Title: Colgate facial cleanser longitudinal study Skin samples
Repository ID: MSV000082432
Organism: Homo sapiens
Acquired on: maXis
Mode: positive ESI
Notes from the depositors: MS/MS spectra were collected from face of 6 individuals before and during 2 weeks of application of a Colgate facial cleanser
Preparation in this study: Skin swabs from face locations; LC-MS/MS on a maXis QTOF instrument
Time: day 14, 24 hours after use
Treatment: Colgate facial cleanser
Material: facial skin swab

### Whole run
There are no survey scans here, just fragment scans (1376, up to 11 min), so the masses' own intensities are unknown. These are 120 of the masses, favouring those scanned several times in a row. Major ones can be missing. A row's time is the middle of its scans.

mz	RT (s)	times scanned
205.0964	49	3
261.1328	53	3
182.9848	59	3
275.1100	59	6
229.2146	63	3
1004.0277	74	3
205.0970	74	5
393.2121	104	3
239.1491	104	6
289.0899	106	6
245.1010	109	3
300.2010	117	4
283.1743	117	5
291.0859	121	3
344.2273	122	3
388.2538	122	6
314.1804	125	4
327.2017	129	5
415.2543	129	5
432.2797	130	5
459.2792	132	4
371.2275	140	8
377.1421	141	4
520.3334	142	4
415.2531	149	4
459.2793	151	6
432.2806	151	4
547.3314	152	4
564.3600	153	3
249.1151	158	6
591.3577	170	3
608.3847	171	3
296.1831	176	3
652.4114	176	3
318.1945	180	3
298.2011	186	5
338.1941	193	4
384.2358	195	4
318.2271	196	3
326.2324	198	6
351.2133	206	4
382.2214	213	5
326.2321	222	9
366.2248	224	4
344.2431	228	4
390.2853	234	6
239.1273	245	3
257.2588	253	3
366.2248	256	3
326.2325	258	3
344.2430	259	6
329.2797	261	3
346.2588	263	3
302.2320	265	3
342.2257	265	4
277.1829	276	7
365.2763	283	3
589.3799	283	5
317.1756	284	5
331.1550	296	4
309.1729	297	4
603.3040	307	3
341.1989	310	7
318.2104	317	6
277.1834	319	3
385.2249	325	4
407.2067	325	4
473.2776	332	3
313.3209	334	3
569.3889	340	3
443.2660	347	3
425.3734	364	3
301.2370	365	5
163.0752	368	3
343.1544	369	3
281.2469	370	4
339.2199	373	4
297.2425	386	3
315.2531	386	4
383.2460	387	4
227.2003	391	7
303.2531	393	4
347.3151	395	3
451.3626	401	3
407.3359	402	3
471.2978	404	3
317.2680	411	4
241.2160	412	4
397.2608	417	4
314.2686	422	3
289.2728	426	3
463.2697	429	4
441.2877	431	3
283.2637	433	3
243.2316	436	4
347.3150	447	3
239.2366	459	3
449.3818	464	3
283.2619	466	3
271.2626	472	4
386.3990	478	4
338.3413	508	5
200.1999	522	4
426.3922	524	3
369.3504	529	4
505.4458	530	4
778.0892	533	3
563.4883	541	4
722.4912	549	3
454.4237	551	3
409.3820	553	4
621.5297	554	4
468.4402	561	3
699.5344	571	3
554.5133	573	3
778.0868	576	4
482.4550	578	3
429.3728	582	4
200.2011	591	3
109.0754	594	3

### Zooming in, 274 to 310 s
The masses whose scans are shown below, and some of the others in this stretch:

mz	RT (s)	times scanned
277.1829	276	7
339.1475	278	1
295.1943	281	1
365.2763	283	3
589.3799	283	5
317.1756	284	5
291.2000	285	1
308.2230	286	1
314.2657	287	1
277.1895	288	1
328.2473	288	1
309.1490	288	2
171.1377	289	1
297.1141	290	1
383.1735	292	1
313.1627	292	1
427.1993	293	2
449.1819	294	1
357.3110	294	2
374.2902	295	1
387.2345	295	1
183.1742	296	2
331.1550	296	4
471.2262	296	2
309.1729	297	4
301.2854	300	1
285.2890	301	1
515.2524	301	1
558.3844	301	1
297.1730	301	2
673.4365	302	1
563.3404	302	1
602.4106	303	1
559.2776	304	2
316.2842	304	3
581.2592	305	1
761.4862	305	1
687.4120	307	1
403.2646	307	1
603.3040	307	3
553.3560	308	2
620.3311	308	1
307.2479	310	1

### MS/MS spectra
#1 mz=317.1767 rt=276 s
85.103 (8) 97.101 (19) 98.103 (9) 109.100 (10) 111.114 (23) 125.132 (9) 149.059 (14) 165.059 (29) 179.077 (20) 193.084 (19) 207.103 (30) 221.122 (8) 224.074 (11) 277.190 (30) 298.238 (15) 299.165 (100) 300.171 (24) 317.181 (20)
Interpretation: Ion formula probably C19H25O4+. A better scan would help confirm this.
Peak assignments: m/z 97.101 C7H13+; m/z 109.100 C8H13+; m/z 125.132 C9H17+; m/z 149.059 C9H9O2+; m/z 207.103 C12H15O3+; m/z 299.165 C19H23O3+

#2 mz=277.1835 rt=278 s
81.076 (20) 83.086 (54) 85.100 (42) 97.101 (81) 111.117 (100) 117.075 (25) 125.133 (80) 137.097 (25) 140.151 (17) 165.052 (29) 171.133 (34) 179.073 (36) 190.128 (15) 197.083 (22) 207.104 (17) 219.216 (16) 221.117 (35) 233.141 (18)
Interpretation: Ion formula probably C14H29O3S+.
Peak assignments: m/z 83.086 C6H11+; m/z 85.100 C6H13+; m/z 97.101 C7H13+; m/z 111.117 C8H15+; m/z 125.133 C9H17+; m/z 137.097 C9H13O+; m/z 179.073 C7H15O3S+; m/z 207.104 C9H19O3S+

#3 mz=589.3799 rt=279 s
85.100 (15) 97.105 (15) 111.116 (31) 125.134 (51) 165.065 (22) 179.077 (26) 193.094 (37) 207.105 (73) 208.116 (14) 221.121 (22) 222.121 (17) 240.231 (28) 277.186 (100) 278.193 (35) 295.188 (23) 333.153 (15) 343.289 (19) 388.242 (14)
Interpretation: Ion formula probably C28H61O8S2+. This ion alone may not settle the call.
Peak assignments: m/z 125.134 C9H17+; m/z 207.105 C9H19O3S+; m/z 221.121 C10H21O3S+; m/z 277.186 C14H29O3S+

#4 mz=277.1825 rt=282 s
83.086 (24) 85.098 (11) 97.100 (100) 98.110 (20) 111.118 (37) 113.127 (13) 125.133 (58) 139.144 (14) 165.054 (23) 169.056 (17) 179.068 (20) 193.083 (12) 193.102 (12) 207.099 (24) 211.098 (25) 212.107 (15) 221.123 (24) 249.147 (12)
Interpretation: Ion formula probably C14H29O3S+. A better scan would help confirm this.
Peak assignments: m/z 83.086 C6H11+; m/z 97.100 C7H13+; m/z 111.118 C8H15+; m/z 125.133 C9H17+
Structure candidates, most likely first: sodium-tetradecyl-sulfate, CCCCC(CC)CCC(CC(C)C)OS(=O)(=O)O as [M+H-H2O]+ (0.07); 4,4-bis(2-methylpropyl)cyclohexane-1-sulfonic acid, CC(C)CC1(CC(C)C)CCC(S(=O)(=O)O)CC1 as [M+H]+ (0.03); none of these (0.90)

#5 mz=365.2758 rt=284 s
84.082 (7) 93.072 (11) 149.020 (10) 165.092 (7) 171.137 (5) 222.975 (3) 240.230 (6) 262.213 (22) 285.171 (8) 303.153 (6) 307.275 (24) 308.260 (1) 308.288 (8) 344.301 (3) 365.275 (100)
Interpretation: [M+Na]+ of C19H38N2O3: Lauramidopropyl betaine, CCCCCCCCCCCC(=O)NCCC[N+](C)(C)CC(=O)[O-], or an isomer much like it. A better scan would help confirm this.
Peak assignments: m/z 84.082 C5H10N+; m/z 165.092 C10H13O2+; m/z 262.213 C15H29NNaO+; m/z 307.275 C19H35N2O+; m/z 308.260 C19H34NO2+; m/z 365.275 precursor

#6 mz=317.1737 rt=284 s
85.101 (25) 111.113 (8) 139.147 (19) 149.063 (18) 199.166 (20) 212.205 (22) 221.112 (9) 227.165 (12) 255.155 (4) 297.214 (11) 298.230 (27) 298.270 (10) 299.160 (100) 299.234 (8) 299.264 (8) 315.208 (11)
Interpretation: Fragments with one fitting formula: 139.147 C10H19+, 85.101 C6H13+.

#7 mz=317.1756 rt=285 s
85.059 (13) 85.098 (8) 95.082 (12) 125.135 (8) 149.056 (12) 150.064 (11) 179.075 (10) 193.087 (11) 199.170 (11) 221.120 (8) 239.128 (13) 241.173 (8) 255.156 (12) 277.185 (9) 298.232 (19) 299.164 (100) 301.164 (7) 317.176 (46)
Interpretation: Ion formula probably C19H25O4+. A better scan would help confirm this.
Peak assignments: m/z 193.087 C11H13O3+; m/z 239.128 C13H19O4+; m/z 299.164 C19H23O3+; m/z 317.176 precursor

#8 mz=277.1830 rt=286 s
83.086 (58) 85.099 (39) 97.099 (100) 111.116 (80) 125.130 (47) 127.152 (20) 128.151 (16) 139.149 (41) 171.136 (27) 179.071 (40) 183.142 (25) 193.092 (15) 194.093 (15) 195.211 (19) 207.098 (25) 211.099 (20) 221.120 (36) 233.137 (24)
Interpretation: Ion formula probably C14H29O3S+. Much of the strong signal is not assigned to this ion.

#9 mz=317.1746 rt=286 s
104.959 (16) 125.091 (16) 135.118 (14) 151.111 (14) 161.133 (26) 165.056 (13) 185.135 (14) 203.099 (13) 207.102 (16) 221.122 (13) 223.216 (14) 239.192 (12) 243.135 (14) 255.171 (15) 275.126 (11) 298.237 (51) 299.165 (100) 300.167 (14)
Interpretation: Likely formula C19H24O4 ([M+H]+, ion C19H25O4+).

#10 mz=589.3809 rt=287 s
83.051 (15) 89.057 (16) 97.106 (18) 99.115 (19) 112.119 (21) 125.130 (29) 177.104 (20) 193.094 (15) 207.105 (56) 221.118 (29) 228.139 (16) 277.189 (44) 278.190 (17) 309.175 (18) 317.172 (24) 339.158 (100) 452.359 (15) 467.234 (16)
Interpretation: Ion formula C28H61O8S2+; adduct and structure open. A better scan would help confirm this. Much of the strong signal is not assigned to this ion.

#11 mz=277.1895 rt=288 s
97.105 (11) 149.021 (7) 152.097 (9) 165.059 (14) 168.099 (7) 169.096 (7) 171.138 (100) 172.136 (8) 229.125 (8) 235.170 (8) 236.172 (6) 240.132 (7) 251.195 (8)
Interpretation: Ranked ion formulas (unconfirmed): C16H25N2O2+, score 0.10.

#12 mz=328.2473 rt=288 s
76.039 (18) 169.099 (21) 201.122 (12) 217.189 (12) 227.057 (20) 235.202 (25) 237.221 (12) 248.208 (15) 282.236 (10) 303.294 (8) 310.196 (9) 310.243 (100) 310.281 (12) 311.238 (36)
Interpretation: Ion formula probably C18H34NO4+. Much of the strong signal is not assigned to this ion.

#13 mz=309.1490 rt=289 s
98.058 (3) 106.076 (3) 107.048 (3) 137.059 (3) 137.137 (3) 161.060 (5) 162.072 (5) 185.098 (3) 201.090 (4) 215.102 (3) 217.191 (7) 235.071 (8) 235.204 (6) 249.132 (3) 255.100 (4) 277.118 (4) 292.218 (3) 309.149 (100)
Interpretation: Ion formula probably C20H21O3+. A better scan would help confirm this.

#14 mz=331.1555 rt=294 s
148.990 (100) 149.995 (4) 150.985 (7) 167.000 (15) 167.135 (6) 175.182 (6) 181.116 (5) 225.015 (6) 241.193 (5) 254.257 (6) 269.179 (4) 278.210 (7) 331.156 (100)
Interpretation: Likely formula C14H28O5S ([M+Na]+, ion C14H28NaO5S+). A better scan would help confirm this.
Peak assignments: m/z 148.990 C4H5O4S+; m/z 167.000 C4H7O5S+; m/z 331.156 precursor

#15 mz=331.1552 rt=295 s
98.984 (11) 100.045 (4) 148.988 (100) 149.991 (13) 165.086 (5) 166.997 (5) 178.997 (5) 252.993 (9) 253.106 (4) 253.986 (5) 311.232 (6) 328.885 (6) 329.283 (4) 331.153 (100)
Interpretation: Likely formula C14H28O5S ([M+Na]+, ion C14H28NaO5S+). A better scan would help confirm this.
Peak assignments: m/z 148.988 C2H6NaO4S+; m/z 331.153 precursor

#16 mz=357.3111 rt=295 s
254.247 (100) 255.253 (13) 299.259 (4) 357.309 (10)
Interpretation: Tentatively carboxymethyl-dimethyl-[3-(tridecanoylamino)propyl]azanium, CCCCCCCCCCCCC(=O)NCCC[N+](C)(C)CC(=O)[O-] or a related isomer (C20H40N2O3, [M+H]+).
Peak assignments: m/z 254.247 C16H32NO+; m/z 299.259 C18H35O3+; m/z 357.309 precursor

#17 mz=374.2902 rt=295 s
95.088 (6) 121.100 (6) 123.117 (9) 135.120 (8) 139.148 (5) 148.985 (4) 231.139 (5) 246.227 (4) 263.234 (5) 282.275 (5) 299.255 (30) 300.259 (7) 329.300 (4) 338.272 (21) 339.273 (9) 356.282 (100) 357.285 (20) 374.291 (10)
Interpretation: Likely formula C20H39NO5 ([M+H]+, ion C20H40NO5+).
Peak assignments: m/z 121.100 C9H13+; m/z 123.117 C9H15+; m/z 139.148 C10H19+; m/z 338.272 C20H36NO3+; m/z 356.282 C20H38NO4+; m/z 374.291 precursor

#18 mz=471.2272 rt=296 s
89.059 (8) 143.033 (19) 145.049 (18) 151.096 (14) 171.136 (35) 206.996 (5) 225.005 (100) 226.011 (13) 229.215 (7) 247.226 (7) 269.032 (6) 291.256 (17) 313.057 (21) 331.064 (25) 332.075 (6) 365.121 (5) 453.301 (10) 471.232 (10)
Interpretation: Ion formula probably C20H39O10S+. A better scan would help confirm this.

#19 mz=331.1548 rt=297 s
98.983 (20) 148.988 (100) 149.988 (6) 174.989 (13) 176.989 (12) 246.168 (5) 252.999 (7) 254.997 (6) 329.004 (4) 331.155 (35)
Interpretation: Likely formula C14H28O5S ([M+Na]+, ion C14H28NaO5S+).
Peak assignments: m/z 148.988 C2H6NaO4S+; m/z 331.155 precursor

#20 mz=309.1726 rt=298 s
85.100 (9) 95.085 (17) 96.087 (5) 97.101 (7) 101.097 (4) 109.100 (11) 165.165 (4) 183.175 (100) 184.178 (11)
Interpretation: Elutes with scan 14, and the two masses fit one molecule, C14H28O5S, as [M+Na]+ there and [M+H]+ here. So this ion is probably C14H29O5S+.
Peak assignments: m/z 95.085 C7H11+; m/z 97.101 C7H13+; m/z 101.097 C6H13O+; m/z 165.165 C12H21+; m/z 183.175 C12H23O+
Structure candidates for C14H28O5S [M+H]+, most likely first: 2-dodecanoyloxyethanesulfonic acid, CCCCCCCCCCCC(=O)OCCS(=O)(=O)O (0.26); none of these (0.74)

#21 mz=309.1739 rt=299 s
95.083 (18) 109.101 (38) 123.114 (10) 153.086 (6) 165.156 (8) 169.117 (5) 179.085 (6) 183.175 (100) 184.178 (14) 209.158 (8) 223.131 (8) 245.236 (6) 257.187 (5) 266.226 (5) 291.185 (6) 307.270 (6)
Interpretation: Appears at about the same time as scan 14, and together they fit one molecule, C14H28O5S, as [M+Na]+ there and [M+H]+ here. So this ion is probably C14H29O5S+.
Peak assignments: m/z 109.101 C8H13+; m/z 183.175 C12H23O+
Structure candidates for C14H28O5S [M+H]+, most likely first: 2-dodecanoyloxyethanesulfonic acid, CCCCCCCCCCCC(=O)OCCS(=O)(=O)O (0.26); none of these (0.74)

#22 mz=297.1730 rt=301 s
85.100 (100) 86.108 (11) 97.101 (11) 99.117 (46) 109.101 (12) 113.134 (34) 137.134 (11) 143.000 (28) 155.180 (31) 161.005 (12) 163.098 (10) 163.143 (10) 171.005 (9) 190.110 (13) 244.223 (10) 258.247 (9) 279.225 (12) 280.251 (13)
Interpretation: Fragments with one fitting formula: 155.180 C11H23+, 137.134 C10H17+, 113.134 C8H17+, 109.101 C8H13+, 99.117 C7H15+, 97.101 C7H13+, 85.100 C6H13+.

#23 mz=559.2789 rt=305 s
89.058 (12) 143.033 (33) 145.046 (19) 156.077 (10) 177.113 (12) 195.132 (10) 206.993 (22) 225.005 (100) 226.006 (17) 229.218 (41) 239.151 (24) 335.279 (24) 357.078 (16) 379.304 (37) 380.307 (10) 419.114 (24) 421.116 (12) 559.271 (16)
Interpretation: Likely formula C24H46O12S ([M+H]+, ion C24H47O12S+). A better scan would help confirm this.
Peak assignments: m/z 177.113 C8H17O4+; m/z 225.005 C9H5O7+; m/z 229.218 C14H29O2+; m/z 239.151 C10H23O6+; m/z 379.304 C20H43O6+
Structure candidates for C24H46O12S [M+H]+, most likely first: CCCCCCCCCCOCCOCCOCCOCCOCCOC(=O)CC(C(=O)O)S(=O)(=O)O (in silico) (0.08); CCCCCCCCCCOCCOCCOCCOCCOCCOC(=O)C(CC(=O)O)S(=O)(=O)O (in silico) (0.04); none of these (0.88)

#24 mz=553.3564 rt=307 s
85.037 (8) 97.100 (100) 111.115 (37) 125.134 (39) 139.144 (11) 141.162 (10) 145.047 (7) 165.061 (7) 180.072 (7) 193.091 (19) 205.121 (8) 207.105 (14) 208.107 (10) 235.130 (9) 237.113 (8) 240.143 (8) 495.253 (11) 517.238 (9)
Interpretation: Fragments with one fitting formula: 125.134 C9H17+.

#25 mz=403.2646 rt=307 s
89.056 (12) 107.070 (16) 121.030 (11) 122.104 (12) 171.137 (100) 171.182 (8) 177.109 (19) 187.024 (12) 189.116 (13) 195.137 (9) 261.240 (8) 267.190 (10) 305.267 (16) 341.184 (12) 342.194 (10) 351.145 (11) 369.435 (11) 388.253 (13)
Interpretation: Fragments with one fitting formula: 107.070 C4H11O3+.

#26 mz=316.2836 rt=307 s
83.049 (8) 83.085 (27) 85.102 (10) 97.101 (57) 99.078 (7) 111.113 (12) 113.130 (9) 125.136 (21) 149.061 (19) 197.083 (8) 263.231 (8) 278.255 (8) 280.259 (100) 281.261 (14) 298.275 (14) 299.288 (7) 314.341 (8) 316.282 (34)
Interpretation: Ion formula C18H38NO3+; adduct and structure open.

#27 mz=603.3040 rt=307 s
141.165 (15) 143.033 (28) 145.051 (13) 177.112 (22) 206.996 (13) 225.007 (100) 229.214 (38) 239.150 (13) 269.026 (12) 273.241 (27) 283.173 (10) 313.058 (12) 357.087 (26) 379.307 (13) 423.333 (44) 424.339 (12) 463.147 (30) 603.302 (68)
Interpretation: Fragments with one fitting formula: 141.165 C10H21+.

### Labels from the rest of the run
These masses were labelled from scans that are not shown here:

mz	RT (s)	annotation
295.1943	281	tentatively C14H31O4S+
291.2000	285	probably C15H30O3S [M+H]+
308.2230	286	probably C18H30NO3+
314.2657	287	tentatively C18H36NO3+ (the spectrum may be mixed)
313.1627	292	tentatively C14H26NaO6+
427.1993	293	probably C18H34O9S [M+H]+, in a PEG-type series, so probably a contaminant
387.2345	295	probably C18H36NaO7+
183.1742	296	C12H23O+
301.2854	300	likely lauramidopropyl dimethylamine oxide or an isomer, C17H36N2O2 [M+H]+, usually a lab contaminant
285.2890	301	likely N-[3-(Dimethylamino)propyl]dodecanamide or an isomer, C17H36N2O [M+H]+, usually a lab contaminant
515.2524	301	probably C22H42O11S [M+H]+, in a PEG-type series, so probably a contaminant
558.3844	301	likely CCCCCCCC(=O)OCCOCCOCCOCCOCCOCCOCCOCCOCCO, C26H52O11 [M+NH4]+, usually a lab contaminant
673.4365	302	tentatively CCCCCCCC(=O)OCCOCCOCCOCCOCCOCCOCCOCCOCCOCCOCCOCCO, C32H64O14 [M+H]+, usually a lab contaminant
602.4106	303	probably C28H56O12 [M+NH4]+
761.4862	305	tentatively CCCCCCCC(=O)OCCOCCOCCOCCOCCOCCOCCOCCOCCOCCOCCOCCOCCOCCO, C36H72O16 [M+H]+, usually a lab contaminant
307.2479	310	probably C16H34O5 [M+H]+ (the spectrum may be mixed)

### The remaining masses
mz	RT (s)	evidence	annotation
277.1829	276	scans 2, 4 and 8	tentatively C14H29O3S+
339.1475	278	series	likely an ethoxylated polymer, one of a series with steps of C2H4O
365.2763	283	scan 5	likely Lauramidopropyl betaine or an isomer, C19H38N2O3 [M+Na]+, usually a lab contaminant
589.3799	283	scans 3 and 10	tentatively C28H61O8S2+
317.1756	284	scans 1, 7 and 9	probably C19H24O4 [M+H]+
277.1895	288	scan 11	unlabelled
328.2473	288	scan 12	tentatively C18H34NO4+ (the spectrum may be mixed)
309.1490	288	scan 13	tentatively C20H21O3+
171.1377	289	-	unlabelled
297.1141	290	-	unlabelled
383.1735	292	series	likely an ethoxylated polymer, one of a series with steps of C2H4O
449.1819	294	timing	probably [M+Na]+ of the molecule that gives 427.1993 (C18H34O9S), in a PEG-type series, so probably a contaminant
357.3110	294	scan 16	tentatively carboxymethyl-dimethyl-[3-(tridecanoylamino)propyl]azanium or an isomer, C20H40N2O3 [M+H]+, usually a lab contaminant
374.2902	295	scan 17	probably C20H39NO5 [M+H]+
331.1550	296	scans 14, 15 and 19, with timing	probably [M+Na]+ of the molecule that gives 309.1729 (C14H28O5S)
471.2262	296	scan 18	tentatively C20H39O10S+, in a PEG-type series, so probably a contaminant
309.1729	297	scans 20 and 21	probably C14H28O5S [M+H]+
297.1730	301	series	likely an ethoxylated polymer, one of a series with steps of C2H4O
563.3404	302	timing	probably [M+Na]+ of the molecule that gives 558.3844 (likely CCCCCCCC(=O)OCCOCCOCCOCCOCCOCCOCCOCCOCCO), usually a lab contaminant
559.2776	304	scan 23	probably C24H46O12S [M+H]+, in a PEG-type series, so probably a contaminant
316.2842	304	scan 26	probably C18H38NO3+
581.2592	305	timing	probably [M+Na]+ of the molecule that gives 559.2776 (C24H46O12S), in a PEG-type series, so probably a contaminant
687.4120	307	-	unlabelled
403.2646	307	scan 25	unlabelled
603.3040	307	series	likely an ethoxylated polymer, one of a series with steps of C2H4O
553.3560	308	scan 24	unlabelled
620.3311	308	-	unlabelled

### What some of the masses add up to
- At 293 s, 2 masses probably come from one molecule, C18H34O9S, in a PEG-type series, so probably a contaminant: 427.1993 [M+H]+ and 449.1819 [M+Na]+.
- At 297 s, 2 masses probably come from one molecule, C14H28O5S: 309.1729 [M+H]+ and 331.1550 [M+Na]+.
- At 301 s, 2 masses probably come from one molecule, likely CCCCCCCC(=O)OCCOCCOCCOCCOCCOCCOCCOCCOCCO (C26H52O11), usually a lab contaminant: 558.3844 [M+NH4]+ and 563.3404 [M+Na]+.
- At 304 s, 2 masses probably come from one molecule, C24H46O12S, in a PEG-type series, so probably a contaminant: 559.2776 [M+H]+ and 581.2592 [M+Na]+.